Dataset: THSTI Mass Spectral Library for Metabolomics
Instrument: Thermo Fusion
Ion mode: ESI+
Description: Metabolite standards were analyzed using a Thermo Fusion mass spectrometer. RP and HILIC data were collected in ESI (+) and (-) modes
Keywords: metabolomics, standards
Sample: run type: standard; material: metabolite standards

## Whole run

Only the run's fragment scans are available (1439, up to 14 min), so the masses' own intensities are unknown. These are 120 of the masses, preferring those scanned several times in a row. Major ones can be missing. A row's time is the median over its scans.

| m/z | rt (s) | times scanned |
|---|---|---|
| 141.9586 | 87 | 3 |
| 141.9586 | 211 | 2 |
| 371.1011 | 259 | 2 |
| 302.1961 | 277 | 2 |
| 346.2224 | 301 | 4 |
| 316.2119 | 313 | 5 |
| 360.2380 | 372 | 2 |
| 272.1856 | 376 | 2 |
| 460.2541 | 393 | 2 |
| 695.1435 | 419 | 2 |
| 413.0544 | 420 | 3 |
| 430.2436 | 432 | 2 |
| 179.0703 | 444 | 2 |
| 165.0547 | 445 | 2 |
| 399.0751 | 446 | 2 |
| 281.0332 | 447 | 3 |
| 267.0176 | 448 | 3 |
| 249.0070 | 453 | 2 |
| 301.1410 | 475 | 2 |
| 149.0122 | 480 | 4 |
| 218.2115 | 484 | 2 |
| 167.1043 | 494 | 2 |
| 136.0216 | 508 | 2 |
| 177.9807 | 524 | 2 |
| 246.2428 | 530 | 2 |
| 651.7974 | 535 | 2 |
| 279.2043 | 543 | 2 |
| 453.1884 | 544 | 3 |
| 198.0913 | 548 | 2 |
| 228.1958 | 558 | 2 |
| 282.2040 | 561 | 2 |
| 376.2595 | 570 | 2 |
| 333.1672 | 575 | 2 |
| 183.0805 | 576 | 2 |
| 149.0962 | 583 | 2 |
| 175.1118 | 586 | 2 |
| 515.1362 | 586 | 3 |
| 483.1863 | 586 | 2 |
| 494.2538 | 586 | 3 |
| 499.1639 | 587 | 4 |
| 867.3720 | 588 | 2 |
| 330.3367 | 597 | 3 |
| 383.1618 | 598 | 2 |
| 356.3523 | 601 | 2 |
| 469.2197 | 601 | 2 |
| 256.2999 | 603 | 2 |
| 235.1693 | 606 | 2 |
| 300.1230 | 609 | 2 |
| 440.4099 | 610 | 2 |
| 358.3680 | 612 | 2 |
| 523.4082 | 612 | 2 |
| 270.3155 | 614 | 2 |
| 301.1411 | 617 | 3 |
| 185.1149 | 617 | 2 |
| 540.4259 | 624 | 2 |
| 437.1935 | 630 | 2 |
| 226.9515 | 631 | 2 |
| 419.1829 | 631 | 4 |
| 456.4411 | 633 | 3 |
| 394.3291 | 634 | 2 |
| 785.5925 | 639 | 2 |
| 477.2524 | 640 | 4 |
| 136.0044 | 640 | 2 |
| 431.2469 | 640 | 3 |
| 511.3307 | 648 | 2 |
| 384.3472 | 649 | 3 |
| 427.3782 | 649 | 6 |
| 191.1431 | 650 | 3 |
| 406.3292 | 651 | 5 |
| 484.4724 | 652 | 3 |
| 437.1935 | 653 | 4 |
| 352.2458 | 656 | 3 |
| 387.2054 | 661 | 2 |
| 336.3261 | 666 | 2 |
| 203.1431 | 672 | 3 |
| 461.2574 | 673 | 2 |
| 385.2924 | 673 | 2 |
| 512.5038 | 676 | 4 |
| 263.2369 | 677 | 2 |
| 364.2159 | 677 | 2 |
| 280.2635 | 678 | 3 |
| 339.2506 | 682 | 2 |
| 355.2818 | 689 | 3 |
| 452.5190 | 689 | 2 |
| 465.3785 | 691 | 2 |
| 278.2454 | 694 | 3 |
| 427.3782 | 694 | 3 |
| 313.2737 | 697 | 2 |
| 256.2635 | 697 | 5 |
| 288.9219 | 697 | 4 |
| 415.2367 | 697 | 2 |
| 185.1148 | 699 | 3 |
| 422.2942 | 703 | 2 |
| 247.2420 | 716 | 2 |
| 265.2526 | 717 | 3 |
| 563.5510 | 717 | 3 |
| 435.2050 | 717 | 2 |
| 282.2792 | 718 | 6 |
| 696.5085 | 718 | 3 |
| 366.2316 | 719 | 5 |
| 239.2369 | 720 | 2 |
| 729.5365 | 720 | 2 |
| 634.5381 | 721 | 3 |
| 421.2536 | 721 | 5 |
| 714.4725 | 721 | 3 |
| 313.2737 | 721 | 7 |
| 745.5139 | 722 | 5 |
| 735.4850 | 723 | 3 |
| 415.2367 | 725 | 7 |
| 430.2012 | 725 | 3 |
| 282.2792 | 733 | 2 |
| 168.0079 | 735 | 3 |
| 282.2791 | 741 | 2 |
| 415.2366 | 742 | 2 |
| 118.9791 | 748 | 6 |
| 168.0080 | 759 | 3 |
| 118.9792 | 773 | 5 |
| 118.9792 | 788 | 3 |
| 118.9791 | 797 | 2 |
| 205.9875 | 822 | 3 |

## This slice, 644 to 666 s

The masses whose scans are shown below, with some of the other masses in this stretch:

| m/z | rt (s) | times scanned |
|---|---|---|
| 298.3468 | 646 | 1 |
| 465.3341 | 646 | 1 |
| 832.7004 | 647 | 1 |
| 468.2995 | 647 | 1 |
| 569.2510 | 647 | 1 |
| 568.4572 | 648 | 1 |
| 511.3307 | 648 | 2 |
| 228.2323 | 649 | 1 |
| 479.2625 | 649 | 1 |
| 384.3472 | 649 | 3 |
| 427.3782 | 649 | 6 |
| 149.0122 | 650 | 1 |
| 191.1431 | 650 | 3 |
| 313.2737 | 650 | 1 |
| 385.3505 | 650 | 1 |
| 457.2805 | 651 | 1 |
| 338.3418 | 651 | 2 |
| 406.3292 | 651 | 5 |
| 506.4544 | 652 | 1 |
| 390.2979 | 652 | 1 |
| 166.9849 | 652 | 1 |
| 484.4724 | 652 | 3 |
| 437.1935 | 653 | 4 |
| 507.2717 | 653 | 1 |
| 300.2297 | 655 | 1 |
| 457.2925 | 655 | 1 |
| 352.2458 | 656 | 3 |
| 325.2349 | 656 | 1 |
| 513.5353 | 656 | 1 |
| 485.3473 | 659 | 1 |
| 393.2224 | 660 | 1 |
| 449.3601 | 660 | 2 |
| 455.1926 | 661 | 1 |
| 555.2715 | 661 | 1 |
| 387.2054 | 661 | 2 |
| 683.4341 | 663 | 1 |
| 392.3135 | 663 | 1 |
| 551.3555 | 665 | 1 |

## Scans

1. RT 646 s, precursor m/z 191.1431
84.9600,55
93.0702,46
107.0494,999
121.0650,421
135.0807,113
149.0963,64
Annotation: The ion is C13H19O+. Confidence 1.00.
Fragment ions: 149.0963 C10H13O+; 135.0807 C9H11O+; 121.0650 C8H9O+; 107.0494 C7H7O+; 93.0702 C7H9+

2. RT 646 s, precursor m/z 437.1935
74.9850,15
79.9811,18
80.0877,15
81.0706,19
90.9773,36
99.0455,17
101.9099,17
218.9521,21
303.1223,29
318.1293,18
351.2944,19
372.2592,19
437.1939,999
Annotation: Ion formula probably C24H30NaO6+. A better scan would help confirm this.

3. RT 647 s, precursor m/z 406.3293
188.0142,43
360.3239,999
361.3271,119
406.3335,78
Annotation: Ion formula probably C23H45NNaO3+. A better scan would help confirm this. Confidence 0.90.
Fragment ions: 406.3335 C23H45NNaO3+ (precursor); 360.3239 C22H43NNaO+
Possible structures for C23H45NO3 [M+Na]+ (probability): 0.21 Serinolamide A, CCCCCCCCCCCCCC=CCCC(=O)N(C)C(CO)COC; 0.03 11-(dodecanoylamino)undecanoic acid, CCCCCCCCCCCC(=O)NCCCCCCCCCCC(=O)O; 0.76 none of these

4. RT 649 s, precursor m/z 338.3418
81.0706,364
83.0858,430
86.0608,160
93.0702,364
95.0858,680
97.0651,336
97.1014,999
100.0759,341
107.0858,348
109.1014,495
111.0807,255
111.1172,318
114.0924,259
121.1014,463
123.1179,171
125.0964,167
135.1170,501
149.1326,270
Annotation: C22H44NO+; most likely C22H43NO as [M+H]+. No structure assigned. Confidence 0.95. Class: Fatty Acyls.
Fragment ions: 149.1326 C11H17+; 135.1170 C10H15+; 125.0964 C8H13O+; 123.1179 C9H15+; 121.1014 C9H13+; 114.0924 C6H12NO+; 111.1172 C8H15+; 111.0807 C7H11O+; 109.1014 C8H13+; 107.0858 C8H11+; 100.0759 C5H10NO+; 97.1014 C7H13+; 97.0651 C6H9O+; 95.0858 C7H11+; 93.0702 C7H9+; 86.0608 C4H8NO+; 83.0858 C6H11+; 81.0706 C6H9+

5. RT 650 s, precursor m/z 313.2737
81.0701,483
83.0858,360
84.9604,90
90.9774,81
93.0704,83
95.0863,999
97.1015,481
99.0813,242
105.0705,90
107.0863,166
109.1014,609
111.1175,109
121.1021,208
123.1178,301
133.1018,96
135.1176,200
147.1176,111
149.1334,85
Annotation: The ion is C19H37O3+. Confidence 1.00. Class: Fatty Acyls.
Fragment ions: 149.1334 C11H17+; 147.1176 C11H15+; 135.1176 C10H15+; 133.1018 C10H13+; 123.1178 C9H15+; 121.1021 C9H13+; 111.1175 C8H15+; 109.1014 C8H13+; 107.0863 C8H11+; 105.0705 C8H9+; 99.0813 C6H11O+; 97.1015 C7H13+; 95.0863 C7H11+; 93.0704 C7H9+; 83.0858 C6H11+; 81.0701 C6H9+

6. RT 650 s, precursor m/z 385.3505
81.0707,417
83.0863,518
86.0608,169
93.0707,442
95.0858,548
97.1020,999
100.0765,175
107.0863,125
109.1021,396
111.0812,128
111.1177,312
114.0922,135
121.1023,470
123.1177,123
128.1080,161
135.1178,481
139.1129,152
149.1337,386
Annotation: C23H46NO3+; most likely C23H45NO3 as [M+H]+. No structure assigned. The selected precursor is its M+1 isotope peak. Confidence 0.82.

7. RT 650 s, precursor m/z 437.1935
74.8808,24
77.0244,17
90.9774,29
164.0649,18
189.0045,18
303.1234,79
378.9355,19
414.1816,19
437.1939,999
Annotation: Ion formula probably C24H30NaO6+.

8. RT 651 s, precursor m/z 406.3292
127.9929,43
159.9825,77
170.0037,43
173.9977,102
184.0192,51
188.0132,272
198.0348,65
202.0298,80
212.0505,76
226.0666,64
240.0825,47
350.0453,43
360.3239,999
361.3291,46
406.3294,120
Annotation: Ion formula probably C23H45NNaO3+. A better scan would help confirm this. Confidence 0.90.
Fragment ions: 406.3294 C23H45NNaO3+ (precursor); 360.3239 C22H43NNaO+
Possible structures for C23H45NO3 [M+Na]+ (probability): 0.21 Serinolamide A, CCCCCCCCCCCCCC=CCCC(=O)N(C)C(CO)COC; 0.03 11-(dodecanoylamino)undecanoic acid, CCCCCCCCCCCC(=O)NCCCCCCCCCCC(=O)O; 0.76 none of these

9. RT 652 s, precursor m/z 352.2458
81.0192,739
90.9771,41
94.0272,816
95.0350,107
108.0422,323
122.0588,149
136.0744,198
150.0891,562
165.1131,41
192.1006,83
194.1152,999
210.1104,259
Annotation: C18H35NNaO4+; most likely C18H35NO4 as [M+Na]+. No structure assigned. Confidence 0.76.
Fragment ions: 210.1104 C9H17NNaO3+; 194.1152 C9H17NNaO2+; 192.1006 C9H15NNaO2+; 165.1131 C7H17O4+; 150.0891 C7H13NNaO+; 136.0744 C6H11NNaO+; 122.0588 C5H9NNaO+; 108.0422 C4H7NNaO+; 95.0350 C2H7O4+; 94.0272 C3H5NNaO+
Possible structures for C18H35NO4 [M+Na]+ (probability): 0.19 CCCCCCCCC1OOC(CCCCCCCC(N)=O)O1 (in silico); 0.81 none of these

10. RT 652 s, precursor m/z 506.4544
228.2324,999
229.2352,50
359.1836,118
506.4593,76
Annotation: Ion formula probably C30H61NNaO3+. Another ion of the same compound would help confirm this. Confidence 0.82.
Fragment ions: 506.4593 C30H61NNaO3+ (precursor); 228.2324 C14H30NO+

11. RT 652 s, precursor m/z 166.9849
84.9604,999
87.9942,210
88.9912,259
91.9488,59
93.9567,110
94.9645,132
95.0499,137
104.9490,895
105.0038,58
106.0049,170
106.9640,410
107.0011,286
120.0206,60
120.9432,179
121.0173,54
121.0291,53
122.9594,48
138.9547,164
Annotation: Reads as inorganic or metal-containing ion. Confidence 0.80.

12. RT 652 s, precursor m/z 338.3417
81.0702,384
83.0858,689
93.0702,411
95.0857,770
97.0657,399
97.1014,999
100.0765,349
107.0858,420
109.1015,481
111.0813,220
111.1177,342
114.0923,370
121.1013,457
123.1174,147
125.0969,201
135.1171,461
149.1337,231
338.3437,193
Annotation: C22H44NO+; most likely C22H43NO as [M+H]+. No structure assigned. Confidence 0.95. Class: Fatty Acyls.
Fragment ions: 338.3437 C22H44NO+ (precursor); 149.1337 C11H17+; 135.1171 C10H15+; 125.0969 C8H13O+; 123.1174 C9H15+; 121.1013 C9H13+; 114.0923 C6H12NO+; 111.1177 C8H15+; 111.0813 C7H11O+; 109.1015 C8H13+; 107.0858 C8H11+; 100.0765 C5H10NO+; 97.1014 C7H13+; 97.0657 C6H9O+; 95.0857 C7H11+; 93.0702 C7H9+; 83.0858 C6H11+; 81.0702 C6H9+

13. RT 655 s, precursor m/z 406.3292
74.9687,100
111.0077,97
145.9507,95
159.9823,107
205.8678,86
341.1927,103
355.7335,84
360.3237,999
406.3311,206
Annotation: Ion formula probably C23H45NNaO3+. A better scan would help confirm this. Confidence 0.73.
Fragment ions: 406.3311 C23H45NNaO3+ (precursor); 360.3237 C22H43NNaO+
Possible structures for C23H45NO3 [M+Na]+ (probability): 0.13 Serinolamide A, CCCCCCCCCCCCCC=CCCC(=O)N(C)C(CO)COC; 0.87 none of these

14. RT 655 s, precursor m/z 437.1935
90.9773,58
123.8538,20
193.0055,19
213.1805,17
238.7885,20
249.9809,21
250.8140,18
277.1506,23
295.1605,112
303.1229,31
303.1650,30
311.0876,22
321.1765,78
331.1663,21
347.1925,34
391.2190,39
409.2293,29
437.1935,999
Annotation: Ion formula probably C24H30NaO6+. A better scan would help confirm this.

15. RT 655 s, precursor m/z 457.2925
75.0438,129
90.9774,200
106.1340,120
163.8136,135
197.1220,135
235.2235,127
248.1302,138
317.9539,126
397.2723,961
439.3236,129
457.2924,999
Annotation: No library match. No formula scored well. Mass differences fit C2H4O2 to 397.2723. Small ions: 75.0438 C3H7O2+.

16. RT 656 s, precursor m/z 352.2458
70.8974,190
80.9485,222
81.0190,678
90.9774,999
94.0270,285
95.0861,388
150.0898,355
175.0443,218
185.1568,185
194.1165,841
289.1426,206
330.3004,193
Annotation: C18H35NNaO4+; most likely C18H35NO4 as [M+Na]+. No structure assigned. A better scan would help confirm this. Confidence 0.72.
Fragment ions: 194.1165 C9H17NNaO2+; 150.0898 C7H13NNaO+; 95.0861 C7H11+; 94.0270 C3H5NNaO+
Possible structures for C18H35NO4 [M+Na]+ (probability): 0.14 CCCCCCCCC1OOC(CCCCCCCC(N)=O)O1 (in silico); 0.86 none of these

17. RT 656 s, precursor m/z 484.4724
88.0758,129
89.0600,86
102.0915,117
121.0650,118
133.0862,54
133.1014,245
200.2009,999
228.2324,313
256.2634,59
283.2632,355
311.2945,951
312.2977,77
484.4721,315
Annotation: Ion formula probably C30H62NO3+. A better scan would help confirm this. Confidence 0.82.
Fragment ions: 484.4721 C30H62NO3+ (precursor); 311.2945 C20H39O2+; 283.2632 C18H35O2+; 256.2634 C16H34NO+; 228.2324 C14H30NO+; 200.2009 C12H26NO+; 133.1014 C10H13+; 121.0650 C8H9O+; 102.0915 C5H12NO+; 88.0758 C4H10NO+

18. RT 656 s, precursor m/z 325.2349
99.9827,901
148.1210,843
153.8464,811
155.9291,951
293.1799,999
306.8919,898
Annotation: The ion is C17H34NaO4+. Another ion of the same compound would help confirm this. Some main peaks are unassigned, so the spectrum may be mixed.

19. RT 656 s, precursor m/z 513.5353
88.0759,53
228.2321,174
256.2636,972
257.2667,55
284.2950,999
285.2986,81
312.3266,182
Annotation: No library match. Ranked ion formulas (unconfirmed): C32H69N2O2+ 0.81. The first would be C32H68N2O2 as [M+H]+. If C32H69N2O2+: peaks explained: 312.3266 C20H42NO+, 284.2950 C18H38NO+, 256.2636 C16H34NO+, 228.2321 C14H30NO+, 88.0759 C4H10NO+.

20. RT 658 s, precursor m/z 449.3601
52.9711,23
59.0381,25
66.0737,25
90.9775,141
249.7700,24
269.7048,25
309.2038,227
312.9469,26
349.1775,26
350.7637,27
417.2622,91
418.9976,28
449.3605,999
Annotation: The ion is C26H50NaO4+. A better scan would help confirm this.

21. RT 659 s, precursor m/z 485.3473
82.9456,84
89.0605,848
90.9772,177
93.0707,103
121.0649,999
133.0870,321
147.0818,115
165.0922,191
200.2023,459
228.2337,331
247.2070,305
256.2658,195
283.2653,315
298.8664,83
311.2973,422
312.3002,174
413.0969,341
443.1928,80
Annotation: Ion formula probably C27H49O7+. Confidence 0.81.
Fragment ions: 247.2070 C17H27O+; 165.0922 C10H13O2+; 121.0649 C8H9O+; 93.0707 C7H9+
Possible structures for C27H48O7 [M+H]+ (probability): 0.13 CCCCCCCCCc1ccc(OCCOCCOCCOCCOCCOCCO)cc1; 0.04 CCCCCCCCCc1ccccc1OCCOCCOCCOCCOCCOCCO; 0.03 CCCCCCCCCc1ccc(C(O)COCCOCCOCCOCCOCCO)cc1; 0.80 none of these

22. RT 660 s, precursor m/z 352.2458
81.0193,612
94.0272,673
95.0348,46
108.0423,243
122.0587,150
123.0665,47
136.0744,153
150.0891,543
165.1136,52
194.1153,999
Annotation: C18H35NNaO4+; most likely C18H35NO4 as [M+Na]+. No structure assigned. Confidence 0.76.
Fragment ions: 194.1153 C9H17NNaO2+; 150.0891 C7H13NNaO+; 136.0744 C6H11NNaO+; 123.0665 C4H11O4+; 122.0587 C5H9NNaO+; 108.0423 C4H7NNaO+; 95.0348 C2H7O4+; 94.0272 C3H5NNaO+
Possible structures for C18H35NO4 [M+Na]+ (probability): 0.19 CCCCCCCCC1OOC(CCCCCCCC(N)=O)O1 (in silico); 0.81 none of these

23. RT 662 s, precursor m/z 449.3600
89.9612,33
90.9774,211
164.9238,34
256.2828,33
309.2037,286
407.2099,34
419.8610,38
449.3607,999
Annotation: The ion is C26H50NaO4+. A better scan would help confirm this.

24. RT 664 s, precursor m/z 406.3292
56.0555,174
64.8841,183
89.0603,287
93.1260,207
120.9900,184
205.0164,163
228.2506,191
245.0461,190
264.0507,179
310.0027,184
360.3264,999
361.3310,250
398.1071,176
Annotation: Ion formula probably C23H45NNaO3+. A better scan would help confirm this.

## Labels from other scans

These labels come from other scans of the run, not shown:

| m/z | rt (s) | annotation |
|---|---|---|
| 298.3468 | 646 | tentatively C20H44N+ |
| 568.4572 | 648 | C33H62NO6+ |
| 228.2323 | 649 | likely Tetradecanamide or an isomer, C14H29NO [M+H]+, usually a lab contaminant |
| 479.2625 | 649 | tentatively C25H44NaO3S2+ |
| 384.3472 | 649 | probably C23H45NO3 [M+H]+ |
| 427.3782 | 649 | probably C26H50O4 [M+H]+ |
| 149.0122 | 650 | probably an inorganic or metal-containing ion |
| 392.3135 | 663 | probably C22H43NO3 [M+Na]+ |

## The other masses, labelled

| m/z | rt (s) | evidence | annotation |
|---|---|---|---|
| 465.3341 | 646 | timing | probably [M+K]+ of the molecule that gives 427.3782 (C26H50O4) |
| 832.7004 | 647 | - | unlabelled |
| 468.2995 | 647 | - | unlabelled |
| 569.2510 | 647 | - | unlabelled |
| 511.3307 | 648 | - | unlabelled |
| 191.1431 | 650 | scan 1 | C13H19O+ |
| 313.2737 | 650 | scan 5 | C19H37O3+ |
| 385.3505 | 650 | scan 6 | perhaps an isotope peak of C23H46NO3+ |
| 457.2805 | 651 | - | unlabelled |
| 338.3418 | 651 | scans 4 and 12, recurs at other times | probably C22H43NO [M+H]+ (perhaps background, or a peak's tail) |
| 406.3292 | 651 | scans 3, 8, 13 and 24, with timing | probably [M+Na]+ of the molecule that gives 384.3472 (C23H45NO3) |
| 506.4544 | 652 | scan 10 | tentatively C30H61NNaO3+ |
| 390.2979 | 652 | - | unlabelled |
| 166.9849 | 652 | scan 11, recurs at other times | probably an inorganic or metal-containing ion (perhaps background, or a peak's tail) |
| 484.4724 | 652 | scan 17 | tentatively C30H62NO3+ |
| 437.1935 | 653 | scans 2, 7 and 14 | tentatively C24H30NaO6+ |
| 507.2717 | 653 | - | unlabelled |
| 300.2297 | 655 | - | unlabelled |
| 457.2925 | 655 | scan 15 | unlabelled |
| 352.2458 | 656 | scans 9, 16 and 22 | probably C18H35NO4 [M+Na]+ |
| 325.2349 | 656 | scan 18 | probably C17H34NaO4+ (the spectrum may be mixed) |
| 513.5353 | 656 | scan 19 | unlabelled |
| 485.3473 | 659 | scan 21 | tentatively C27H49O7+ |
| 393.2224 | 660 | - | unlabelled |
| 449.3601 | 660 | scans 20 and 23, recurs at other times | probably C26H50NaO4+ (perhaps background, or a peak's tail) |
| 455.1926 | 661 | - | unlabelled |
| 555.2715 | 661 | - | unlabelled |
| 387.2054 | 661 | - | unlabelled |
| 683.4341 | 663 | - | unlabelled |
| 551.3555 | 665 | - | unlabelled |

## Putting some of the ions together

- At 649 s, 2 masses probably come from one molecule, C23H45NO3: 384.3472 [M+H]+ and 406.3292 [M+Na]+.
- At 649 s, 2 masses probably come from one molecule, C26H50O4: 427.3782 [M+H]+ and 465.3341 [M+K]+.